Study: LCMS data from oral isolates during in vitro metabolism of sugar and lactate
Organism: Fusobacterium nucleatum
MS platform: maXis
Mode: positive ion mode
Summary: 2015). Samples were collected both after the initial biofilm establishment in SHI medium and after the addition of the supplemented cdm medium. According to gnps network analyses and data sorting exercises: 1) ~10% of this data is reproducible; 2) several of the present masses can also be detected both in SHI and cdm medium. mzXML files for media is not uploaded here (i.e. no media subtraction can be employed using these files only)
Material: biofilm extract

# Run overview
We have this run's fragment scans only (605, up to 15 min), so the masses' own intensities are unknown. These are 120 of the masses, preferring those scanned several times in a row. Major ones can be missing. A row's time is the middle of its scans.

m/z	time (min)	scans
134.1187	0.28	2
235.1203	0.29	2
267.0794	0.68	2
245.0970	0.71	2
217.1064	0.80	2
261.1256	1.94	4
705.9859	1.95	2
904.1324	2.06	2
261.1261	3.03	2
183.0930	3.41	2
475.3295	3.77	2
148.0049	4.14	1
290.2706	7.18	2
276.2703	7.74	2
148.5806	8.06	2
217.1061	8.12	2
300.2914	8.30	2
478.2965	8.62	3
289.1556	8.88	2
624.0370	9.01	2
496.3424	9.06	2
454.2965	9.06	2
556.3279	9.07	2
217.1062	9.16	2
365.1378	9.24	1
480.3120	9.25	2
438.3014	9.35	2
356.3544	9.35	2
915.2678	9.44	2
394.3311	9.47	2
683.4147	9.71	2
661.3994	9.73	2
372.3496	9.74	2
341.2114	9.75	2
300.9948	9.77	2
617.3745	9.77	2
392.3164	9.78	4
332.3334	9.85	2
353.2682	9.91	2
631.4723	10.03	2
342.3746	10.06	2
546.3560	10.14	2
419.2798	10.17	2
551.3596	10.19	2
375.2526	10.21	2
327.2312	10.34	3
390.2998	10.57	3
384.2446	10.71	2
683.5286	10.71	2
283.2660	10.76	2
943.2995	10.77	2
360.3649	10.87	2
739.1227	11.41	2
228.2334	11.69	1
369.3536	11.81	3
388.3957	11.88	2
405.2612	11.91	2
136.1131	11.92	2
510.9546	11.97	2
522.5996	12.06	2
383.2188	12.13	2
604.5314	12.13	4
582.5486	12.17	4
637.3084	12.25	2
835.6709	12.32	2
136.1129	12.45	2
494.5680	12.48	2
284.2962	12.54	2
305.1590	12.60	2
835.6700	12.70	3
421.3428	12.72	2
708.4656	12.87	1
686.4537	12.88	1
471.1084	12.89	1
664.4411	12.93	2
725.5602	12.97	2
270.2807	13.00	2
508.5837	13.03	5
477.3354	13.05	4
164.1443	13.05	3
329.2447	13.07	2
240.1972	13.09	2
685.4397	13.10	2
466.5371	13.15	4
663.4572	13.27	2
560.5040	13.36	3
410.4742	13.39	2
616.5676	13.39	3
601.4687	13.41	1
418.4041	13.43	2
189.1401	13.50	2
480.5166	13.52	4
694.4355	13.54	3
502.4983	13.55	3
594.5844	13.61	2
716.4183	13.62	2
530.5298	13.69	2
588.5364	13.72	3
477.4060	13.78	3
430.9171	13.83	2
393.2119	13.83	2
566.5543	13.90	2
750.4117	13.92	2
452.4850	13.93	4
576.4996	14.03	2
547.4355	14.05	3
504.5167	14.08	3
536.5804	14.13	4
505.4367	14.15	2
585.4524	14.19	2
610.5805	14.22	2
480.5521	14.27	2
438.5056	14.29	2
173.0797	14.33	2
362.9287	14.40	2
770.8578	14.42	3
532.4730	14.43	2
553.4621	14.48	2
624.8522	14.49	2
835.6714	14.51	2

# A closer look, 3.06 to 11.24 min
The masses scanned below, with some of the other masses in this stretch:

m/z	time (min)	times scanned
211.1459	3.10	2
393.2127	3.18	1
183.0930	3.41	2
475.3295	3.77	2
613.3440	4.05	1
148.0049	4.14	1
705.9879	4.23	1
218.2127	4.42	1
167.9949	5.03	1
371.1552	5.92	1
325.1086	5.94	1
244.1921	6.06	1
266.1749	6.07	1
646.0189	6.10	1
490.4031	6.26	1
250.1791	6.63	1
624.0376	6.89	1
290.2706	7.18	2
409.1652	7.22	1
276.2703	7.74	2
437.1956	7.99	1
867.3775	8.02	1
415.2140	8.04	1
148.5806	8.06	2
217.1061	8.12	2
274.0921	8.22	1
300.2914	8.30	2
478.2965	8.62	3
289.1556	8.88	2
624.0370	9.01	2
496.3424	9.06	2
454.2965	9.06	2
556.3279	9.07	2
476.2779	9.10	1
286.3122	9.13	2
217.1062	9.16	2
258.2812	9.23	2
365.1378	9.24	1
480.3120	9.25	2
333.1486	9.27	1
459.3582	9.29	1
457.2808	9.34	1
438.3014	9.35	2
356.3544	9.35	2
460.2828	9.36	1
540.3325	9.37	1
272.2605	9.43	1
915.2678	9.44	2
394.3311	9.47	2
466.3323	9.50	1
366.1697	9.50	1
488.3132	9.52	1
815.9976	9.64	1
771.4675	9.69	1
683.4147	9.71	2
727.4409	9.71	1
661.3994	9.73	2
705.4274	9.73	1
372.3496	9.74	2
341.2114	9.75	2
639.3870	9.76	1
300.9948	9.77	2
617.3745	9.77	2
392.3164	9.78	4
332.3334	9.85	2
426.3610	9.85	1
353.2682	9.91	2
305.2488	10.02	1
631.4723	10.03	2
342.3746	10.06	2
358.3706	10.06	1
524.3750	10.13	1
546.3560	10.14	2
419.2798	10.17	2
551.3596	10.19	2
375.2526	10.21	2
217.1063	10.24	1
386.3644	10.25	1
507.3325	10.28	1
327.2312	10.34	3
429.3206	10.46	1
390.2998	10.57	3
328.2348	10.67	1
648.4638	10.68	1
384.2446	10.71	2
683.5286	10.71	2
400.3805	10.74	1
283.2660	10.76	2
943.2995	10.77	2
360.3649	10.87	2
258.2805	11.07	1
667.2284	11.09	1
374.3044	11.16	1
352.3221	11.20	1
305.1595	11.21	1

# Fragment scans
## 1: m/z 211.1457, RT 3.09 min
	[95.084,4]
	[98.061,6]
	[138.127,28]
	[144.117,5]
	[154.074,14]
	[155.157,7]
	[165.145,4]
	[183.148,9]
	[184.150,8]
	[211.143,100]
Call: [M+H]+ of C11H18N2O2; a weak lead is Cyclo(proline-leucine), CC(C)CC1NC(=O)C2CCCN2C1=O or something close to it.

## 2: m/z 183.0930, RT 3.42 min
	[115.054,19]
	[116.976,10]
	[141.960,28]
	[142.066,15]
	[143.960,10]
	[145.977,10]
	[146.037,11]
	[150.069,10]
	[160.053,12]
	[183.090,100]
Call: The ion is C12H11N2+. This scan alone may not settle the call.

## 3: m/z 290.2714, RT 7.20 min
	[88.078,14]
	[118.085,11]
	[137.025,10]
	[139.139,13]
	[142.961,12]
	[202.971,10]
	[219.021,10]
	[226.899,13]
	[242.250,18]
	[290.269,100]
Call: Tentative composition C16H36NO3+. This scan alone may not settle the call.

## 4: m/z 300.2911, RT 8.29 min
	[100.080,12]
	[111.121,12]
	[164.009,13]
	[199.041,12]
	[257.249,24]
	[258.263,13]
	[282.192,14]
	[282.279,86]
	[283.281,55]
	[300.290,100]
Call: Likely formula C18H37NO2 ([M+H]+, ion C18H38NO2+).

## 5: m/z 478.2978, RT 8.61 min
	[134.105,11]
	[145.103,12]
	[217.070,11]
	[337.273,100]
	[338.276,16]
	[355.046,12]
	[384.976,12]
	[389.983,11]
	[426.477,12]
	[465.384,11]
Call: A weak lead: LPE 18:2, C23H44NO7P, [M+H]+.
Peak formulas, by exact mass:
- m/z 337.273 C21H37O3+ (C2H8NO4P lost)

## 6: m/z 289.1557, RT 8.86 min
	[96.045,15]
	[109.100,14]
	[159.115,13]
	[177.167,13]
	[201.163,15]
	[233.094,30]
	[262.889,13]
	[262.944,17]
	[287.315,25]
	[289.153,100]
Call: Tentative composition C12H27NaO4P+. This scan alone may not settle the call. Some main peaks are unassigned, so the spectrum may be mixed.

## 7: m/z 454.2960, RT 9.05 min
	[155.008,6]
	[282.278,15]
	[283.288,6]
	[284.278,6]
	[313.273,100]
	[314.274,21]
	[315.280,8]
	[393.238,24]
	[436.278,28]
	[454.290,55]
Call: lysophosphatidylethanolamine; LPE 16:0; C21H44NO7P; [M+H]+.
Peak formulas, by exact mass:
- m/z 282.278 C18H36NO+ (C3H9O6P lost)
- m/z 313.273 C19H37O3+ (C2H8NO4P lost)
- m/z 393.238 C19H38O6P+ (C2H7NO lost)
- m/z 436.278 C21H43NO6P+ (H2O lost)
- m/z 454.290 precursor

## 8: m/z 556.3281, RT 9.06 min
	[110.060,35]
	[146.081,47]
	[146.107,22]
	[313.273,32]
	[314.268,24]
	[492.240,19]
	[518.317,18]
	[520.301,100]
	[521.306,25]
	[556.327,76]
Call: Losses from the precursor: 2 H2O to 520.301.

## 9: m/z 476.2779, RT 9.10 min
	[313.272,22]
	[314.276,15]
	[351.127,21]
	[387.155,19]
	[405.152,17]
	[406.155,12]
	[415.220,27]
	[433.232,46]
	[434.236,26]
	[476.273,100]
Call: Comes out with scan 7, and together they fit one molecule, C21H44NO7P, as [M+H]+ there and [M+Na]+ here. A weak lead: LPE 16:0, C21H44NO7P, [M+Na]+.

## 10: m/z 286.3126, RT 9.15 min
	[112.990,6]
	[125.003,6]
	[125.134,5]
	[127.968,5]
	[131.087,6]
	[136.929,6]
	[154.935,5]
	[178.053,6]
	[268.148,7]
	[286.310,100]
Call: Tentative composition C18H40NO+. This scan alone may not settle the call.

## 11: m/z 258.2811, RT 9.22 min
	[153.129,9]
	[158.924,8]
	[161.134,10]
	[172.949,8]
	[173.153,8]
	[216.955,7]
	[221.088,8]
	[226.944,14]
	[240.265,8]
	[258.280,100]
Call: Tentative composition C16H36NO+. This scan alone may not settle the call.

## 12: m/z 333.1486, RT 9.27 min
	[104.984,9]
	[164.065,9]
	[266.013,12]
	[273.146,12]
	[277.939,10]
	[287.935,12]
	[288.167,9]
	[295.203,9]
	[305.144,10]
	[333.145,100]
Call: The ion is C20H22NaO3+. This ion alone may not settle the call.

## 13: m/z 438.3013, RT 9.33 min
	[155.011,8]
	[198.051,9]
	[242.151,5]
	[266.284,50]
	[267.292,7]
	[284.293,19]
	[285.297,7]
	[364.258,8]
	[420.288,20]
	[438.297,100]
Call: Tentative composition C21H45NO6P+.
Peak formulas, by exact mass:
- m/z 198.051 C5H13NO5P+
- m/z 242.151 C9H25NO4P+ (C12H20O2 lost)
- m/z 266.284 C18H36N+ (C3H9O6P lost)
- m/z 284.293 C18H38NO+ (C3H7O5P lost)
- m/z 364.258 C18H39NO4P+ (C3H6O2 lost)
- m/z 420.288 C21H43NO5P+ (H2O lost)
- m/z 438.297 precursor

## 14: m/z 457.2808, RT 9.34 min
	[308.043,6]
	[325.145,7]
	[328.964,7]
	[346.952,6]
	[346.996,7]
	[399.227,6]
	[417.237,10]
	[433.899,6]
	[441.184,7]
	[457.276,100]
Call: Tentative composition C22H42NaO8+. This ion alone may not settle the call.

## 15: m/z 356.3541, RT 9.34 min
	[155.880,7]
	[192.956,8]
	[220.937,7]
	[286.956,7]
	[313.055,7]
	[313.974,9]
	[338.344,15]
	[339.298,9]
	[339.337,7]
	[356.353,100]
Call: Tentative composition C22H46NO2+.

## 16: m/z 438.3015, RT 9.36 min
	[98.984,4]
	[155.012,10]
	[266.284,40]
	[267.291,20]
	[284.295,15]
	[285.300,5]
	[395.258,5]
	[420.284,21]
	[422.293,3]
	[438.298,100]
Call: A weak lead: LPE O-16:1, C21H44NO6P, [M+H]+.
Peak formulas, by exact mass:
- m/z 98.984 H4O4P+
- m/z 266.284 C18H36N+ (C3H9O6P lost)
- m/z 284.295 C18H38NO+ (C3H7O5P lost)
- m/z 395.258 C19H40O6P+ (C2H5N lost)
- m/z 420.284 C21H43NO5P+ (H2O lost)
- m/z 438.298 precursor

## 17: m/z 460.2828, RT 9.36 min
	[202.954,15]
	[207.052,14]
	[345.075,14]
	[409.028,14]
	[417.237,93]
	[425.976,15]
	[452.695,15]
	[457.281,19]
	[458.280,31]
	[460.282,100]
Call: Comes out with scan 16, and together they fit one molecule, C21H44NO6P, as [M+H]+ there and [M+Na]+ here. A weak lead: LPE O-16:1, C21H44NO6P, [M+Na]+.

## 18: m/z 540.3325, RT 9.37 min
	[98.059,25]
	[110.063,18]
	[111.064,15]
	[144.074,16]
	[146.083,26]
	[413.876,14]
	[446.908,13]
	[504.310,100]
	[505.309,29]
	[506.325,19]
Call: Losses from the precursor: 2 H2O to 504.310. Low-mass fragments fit 111.064 C4H7N4+.

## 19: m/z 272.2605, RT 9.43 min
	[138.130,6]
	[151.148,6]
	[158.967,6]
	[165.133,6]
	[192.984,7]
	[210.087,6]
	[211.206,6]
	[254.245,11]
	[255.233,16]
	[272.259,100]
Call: Tentative composition C16H34NO2+.

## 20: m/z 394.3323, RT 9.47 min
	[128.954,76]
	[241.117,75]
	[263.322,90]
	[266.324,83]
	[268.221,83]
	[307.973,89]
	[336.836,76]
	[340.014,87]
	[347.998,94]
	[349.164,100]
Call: Tentative composition C22H45NNaO3+. This ion alone may not settle the call. Some main peaks are unassigned, so the spectrum may be mixed.

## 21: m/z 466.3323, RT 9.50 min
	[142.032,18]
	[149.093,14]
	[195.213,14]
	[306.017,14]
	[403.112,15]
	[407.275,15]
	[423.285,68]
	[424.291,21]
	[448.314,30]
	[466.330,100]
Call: The ion is C23H49NO6P+. This scan alone may not settle the call.

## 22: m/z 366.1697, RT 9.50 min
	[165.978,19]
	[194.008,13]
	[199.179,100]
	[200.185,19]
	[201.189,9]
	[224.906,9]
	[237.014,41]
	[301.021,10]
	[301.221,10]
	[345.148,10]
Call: Likely formula C18H27N3OS2 ([M+H]+, ion C18H28N3OS2+). Likely class: Benzothiazoles. This scan alone may not settle the call.
Peak formulas, by exact mass:
- m/z 165.978 C7H4NS2+
- m/z 199.179 C11H23N2O+ (C7H5NS2 lost)
- m/z 237.014 C10H9N2OS2+ (C8H19N lost)

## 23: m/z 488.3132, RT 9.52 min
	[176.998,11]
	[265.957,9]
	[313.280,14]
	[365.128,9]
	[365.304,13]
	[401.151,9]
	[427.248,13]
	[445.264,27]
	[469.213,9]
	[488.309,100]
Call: The ion is C23H48NNaO6P+. This scan alone may not settle the call.

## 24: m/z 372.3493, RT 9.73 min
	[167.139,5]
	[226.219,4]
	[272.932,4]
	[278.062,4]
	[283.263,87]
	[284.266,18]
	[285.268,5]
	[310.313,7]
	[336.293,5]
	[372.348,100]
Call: Tentative composition C22H46NO3+.
Peak formulas, by exact mass:
- m/z 226.219 C14H28NO+ (C8H18O2 lost)
- m/z 283.263 C18H35O2+ (C4H11NO lost)
- m/z 310.313 C20H40NO+ (C2H6O2 lost)
- m/z 372.348 precursor

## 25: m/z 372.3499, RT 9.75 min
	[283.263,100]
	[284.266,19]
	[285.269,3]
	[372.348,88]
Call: Tentative composition C22H46NO3+. This scan alone may not settle the call.
Peak formulas, by exact mass:
- m/z 283.263 C18H35O2+ (C4H11NO lost)
- m/z 372.348 precursor

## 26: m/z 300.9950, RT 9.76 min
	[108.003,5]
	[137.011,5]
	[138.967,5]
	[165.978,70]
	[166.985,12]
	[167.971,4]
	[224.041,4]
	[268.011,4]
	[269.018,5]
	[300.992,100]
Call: Tentative composition C14H9N2S3+.
Peak formulas, by exact mass:
- m/z 165.978 C7H4NS2+ (C7H5NS lost)
- m/z 269.018 C14H9N2S2+ (S lost)
- m/z 300.992 precursor

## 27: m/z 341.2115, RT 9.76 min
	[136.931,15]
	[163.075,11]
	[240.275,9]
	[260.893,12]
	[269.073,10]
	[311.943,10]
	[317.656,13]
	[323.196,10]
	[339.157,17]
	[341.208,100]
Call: Tentative composition C22H29O3+. This scan alone may not settle the call.

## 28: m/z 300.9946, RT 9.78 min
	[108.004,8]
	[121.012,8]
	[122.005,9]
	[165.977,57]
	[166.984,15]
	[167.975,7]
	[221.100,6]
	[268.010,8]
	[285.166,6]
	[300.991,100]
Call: Likely formula C14H8N2S3 ([M+H]+, ion C14H9N2S3+).
Ranked candidates for C14H8N2S3 [M+H]+:
- 2-(1,3-benzothiazol-2-ylsulfanyl)-1,3-benzothiazole, c1ccc2sc(Sc3nc4ccccc4s3)nc2c1, p=0.10
- not listed, p=0.90
Peak formulas, by exact mass:
- m/z 121.012 C7H5S+ (C7H4N2S2 lost)
- m/z 122.005 C6H4NS+ (C8H5NS2 lost)
- m/z 165.977 C7H4NS2+ (C7H5NS lost)
- m/z 300.991 precursor

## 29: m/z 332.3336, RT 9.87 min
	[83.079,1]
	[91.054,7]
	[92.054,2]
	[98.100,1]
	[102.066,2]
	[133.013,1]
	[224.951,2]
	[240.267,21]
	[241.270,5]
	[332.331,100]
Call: [M]+ of C23H42N: Benzyl-dimethyl-tetradecylammonium, CCCCCCCCCCCCCC[N+](C)(C)Cc1ccccc1, or an isomer much like it. Likely class: Benzene and substituted derivatives. This scan alone may not settle the call.
Ranked candidates:
- Benzyl-dimethyl-tetradecylammonium, CCCCCCCCCCCCCC[N+](C)(C)Cc1ccccc1 as [M]+, p=0.35
- N-benzylhexadecan-1-amine, CCCCCCCCCCCCCCCCNCc1ccccc1 as [M+H]+, p=0.05
- Piptamine(antibiotic), CCCCCCCCCCCCCCCN(C)Cc1ccccc1 as [M+H]+, p=0.05
- not listed, p=0.55
Peak formulas, by exact mass:
- m/z 91.054 C7H7+
- m/z 240.267 C16H34N+ (C7H8 lost)
- m/z 332.331 precursor

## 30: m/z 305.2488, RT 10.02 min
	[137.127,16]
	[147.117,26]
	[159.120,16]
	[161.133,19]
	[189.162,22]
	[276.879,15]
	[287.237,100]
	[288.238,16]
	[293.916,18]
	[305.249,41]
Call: The ion is C20H33O2+.

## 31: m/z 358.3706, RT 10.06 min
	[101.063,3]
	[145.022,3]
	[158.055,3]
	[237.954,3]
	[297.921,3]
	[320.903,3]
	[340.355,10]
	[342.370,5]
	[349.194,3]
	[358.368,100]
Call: Tentative composition C22H48NO2+.

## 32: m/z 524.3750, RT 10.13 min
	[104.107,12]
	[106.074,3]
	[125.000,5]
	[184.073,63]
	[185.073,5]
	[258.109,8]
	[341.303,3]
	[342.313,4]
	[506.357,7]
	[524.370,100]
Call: lysophosphatidylcholine; LPC 18:0; C26H54NO7P; [M+H]+.
Peak formulas, by exact mass:
- m/z 104.107 C5H14NO+
- m/z 125.000 C2H6O4P+
- m/z 184.073 C5H15NO4P+
- m/z 341.303 C21H41O3+ (C5H14NO4P lost)
- m/z 342.313 C24H40N+
- m/z 506.357 C26H53NO6P+ (H2O lost)
- m/z 524.370 precursor

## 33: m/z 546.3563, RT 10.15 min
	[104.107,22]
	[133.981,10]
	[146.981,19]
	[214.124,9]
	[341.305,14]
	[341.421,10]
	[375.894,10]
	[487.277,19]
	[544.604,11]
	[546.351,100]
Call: Comes out with scan 32, and the two masses fit one molecule, C26H54NO7P, as [M+H]+ there and [M+Na]+ here. That would make the ion C26H54NNaO7P+.

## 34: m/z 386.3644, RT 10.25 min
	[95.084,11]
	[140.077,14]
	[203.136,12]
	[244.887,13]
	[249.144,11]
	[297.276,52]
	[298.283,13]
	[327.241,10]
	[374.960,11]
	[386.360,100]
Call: Tentative composition C23H48NO3+.

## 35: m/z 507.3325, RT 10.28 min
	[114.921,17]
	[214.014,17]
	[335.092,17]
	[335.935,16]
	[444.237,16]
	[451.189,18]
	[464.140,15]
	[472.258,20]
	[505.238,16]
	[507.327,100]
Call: Tentative composition C29H47O7+. This scan alone may not settle the call. Some main peaks are unassigned, so the spectrum may be mixed.

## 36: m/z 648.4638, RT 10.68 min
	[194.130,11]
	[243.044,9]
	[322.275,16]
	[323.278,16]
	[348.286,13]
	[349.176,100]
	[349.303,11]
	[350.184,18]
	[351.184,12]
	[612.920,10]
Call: Formula candidates: C34H67NO8P+, score 0.19.

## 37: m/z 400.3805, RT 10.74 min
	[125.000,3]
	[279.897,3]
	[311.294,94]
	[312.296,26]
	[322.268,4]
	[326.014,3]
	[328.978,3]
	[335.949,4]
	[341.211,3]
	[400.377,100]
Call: Tentative composition C24H50NO3+. This scan alone may not settle the call.
Peak formulas, by exact mass:
- m/z 311.294 C20H39O2+ (C4H11NO lost)
- m/z 400.377 precursor

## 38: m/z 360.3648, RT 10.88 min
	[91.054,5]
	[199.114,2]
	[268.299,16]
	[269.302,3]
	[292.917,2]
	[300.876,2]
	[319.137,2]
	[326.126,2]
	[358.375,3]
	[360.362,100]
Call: [M]+ of C25H46N; a weak lead is Cetalkonium, CCCCCCCCCCCCCCCC[N+](C)(C)Cc1ccccc1 or something close to it.

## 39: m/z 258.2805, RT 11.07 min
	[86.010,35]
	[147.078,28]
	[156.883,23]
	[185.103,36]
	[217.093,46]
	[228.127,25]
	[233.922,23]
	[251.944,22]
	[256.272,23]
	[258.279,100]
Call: Tentative composition C16H36NO+. This scan alone may not settle the call. Some main peaks are unassigned, so the spectrum may be mixed.

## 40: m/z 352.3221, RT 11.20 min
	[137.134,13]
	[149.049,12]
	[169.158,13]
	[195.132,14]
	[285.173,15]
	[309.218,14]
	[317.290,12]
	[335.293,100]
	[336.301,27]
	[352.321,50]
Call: Tentative composition C22H42NO2+.
Peak formulas, by exact mass:
- m/z 137.134 C10H17+
- m/z 169.158 C11H21O+ (C11H21NO lost)
- m/z 335.293 C22H39O2+ (NH3 lost)
- m/z 352.321 precursor

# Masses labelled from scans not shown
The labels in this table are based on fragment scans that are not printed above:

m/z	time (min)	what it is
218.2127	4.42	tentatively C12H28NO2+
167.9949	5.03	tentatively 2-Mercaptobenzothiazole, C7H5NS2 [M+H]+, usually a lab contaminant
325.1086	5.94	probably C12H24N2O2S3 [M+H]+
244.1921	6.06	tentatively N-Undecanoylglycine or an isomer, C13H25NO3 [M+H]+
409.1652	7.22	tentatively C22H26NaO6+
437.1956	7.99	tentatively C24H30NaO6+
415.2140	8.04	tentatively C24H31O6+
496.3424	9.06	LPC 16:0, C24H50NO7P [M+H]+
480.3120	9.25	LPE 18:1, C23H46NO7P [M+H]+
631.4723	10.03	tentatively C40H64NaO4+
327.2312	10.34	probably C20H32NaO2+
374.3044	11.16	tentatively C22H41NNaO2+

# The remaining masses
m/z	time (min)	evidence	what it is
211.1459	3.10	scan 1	tentatively Cyclo(proline-leucine) or an isomer, C11H18N2O2 [M+H]+
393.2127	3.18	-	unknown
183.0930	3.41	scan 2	probably C12H11N2+
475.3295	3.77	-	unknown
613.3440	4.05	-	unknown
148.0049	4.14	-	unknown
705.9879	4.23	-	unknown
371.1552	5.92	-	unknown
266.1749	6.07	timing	probably [M+Na]+ of the molecule that gives 244.1921 (tentatively N-Undecanoylglycine or an isomer)
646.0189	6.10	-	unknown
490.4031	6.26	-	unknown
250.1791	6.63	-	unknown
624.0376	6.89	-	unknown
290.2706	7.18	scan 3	tentatively C16H36NO3+
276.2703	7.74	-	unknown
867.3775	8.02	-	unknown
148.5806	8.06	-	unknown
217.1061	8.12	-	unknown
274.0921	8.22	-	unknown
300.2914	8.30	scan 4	probably C18H37NO2 [M+H]+
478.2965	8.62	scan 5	tentatively LPE 18:2, C23H44NO7P [M+H]+
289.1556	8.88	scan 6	tentatively C12H27NaO4P+ (the spectrum may be mixed)
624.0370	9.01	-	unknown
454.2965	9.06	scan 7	LPE 16:0, C21H44NO7P [M+H]+
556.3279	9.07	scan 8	unknown
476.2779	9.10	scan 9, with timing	probably [M+Na]+ of the molecule that gives 454.2965 (LPE 16:0)
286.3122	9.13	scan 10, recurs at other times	tentatively C18H40NO+ (perhaps background, or a peak's tail)
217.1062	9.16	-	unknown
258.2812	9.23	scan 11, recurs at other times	tentatively C16H36NO+ (perhaps background, or a peak's tail)
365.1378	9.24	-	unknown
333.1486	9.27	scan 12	probably C20H22NaO3+
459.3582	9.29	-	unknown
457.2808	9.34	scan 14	tentatively C22H42NaO8+
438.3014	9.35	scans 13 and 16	tentatively LPE O-16:1, C21H44NO6P [M+H]+
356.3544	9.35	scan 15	tentatively C22H46NO2+
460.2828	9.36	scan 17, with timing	probably [M+Na]+ of the molecule that gives 438.3014 (tentatively LPE O-16:1)
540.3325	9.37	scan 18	unknown
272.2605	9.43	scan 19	tentatively C16H34NO2+
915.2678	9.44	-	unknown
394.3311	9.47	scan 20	tentatively C22H45NNaO3+ (the spectrum may be mixed)
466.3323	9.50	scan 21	probably C23H49NO6P+
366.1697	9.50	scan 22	probably C18H27N3OS2 [M+H]+
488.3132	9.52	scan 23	probably C23H48NNaO6P+
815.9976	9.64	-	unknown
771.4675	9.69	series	probably a PEG-type polymer or detergent, one of a series with steps of C2H4O
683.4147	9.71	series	probably a PEG-type polymer or detergent, one of a series with steps of C2H4O
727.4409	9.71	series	probably a PEG-type polymer or detergent, one of a series with steps of C2H4O
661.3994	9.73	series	probably a PEG-type polymer or detergent, one of a series with steps of C2H4O
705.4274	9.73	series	probably a PEG-type polymer or detergent, one of a series with steps of C2H4O
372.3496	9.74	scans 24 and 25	tentatively C22H46NO3+
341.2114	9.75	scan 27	tentatively C22H29O3+
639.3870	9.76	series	probably a PEG-type polymer or detergent, one of a series with steps of C2H4O
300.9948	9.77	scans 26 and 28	probably C14H8N2S3 [M+H]+
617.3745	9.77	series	probably a PEG-type polymer or detergent, one of a series with steps of C2H4O
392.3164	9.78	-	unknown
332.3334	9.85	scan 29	likely Benzyl-dimethyl-tetradecylammonium or an isomer, C23H42N [M]+, usually a lab contaminant
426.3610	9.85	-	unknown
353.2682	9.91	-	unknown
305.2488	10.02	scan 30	probably C20H33O2+
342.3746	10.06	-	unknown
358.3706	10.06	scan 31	tentatively C22H48NO2+
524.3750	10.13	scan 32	LPC 18:0, C26H54NO7P [M+H]+
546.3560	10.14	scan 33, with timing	probably [M+Na]+ of the molecule that gives 524.3750 (LPC 18:0)
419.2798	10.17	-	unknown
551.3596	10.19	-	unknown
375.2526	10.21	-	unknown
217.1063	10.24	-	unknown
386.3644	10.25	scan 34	tentatively C23H48NO3+
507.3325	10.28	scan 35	tentatively C29H47O7+ (the spectrum may be mixed)
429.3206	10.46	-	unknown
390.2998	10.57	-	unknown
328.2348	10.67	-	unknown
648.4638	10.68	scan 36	unknown
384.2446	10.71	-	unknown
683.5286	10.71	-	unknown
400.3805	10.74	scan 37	tentatively C24H50NO3+
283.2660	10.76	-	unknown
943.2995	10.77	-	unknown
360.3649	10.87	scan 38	tentatively Cetalkonium or an isomer, C25H46N [M]+, usually a lab contaminant
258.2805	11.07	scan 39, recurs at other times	tentatively C16H36NO+ (the spectrum may be mixed) (perhaps background, or a peak's tail)
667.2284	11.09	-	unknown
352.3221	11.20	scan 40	tentatively C22H42NO2+
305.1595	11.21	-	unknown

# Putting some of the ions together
- At 6.06 min, 2 masses probably come from one molecule, tentatively N-Undecanoylglycine or an isomer (C13H25NO3): 244.1921 [M+H]+ and 266.1749 [M+Na]+.
- At 9.06 min, 2 masses probably come from one molecule, LPE 16:0 (C21H44NO7P): 454.2965 [M+H]+ and 476.2779 [M+Na]+.
- At 9.35 min, 2 masses probably come from one molecule, tentatively LPE O-16:1 (C21H44NO6P): 438.3014 [M+H]+ and 460.2828 [M+Na]+.
- At 10.13 min, 2 masses probably come from one molecule, LPC 18:0 (C26H54NO7P): 524.3750 [M+H]+ and 546.3560 [M+Na]+.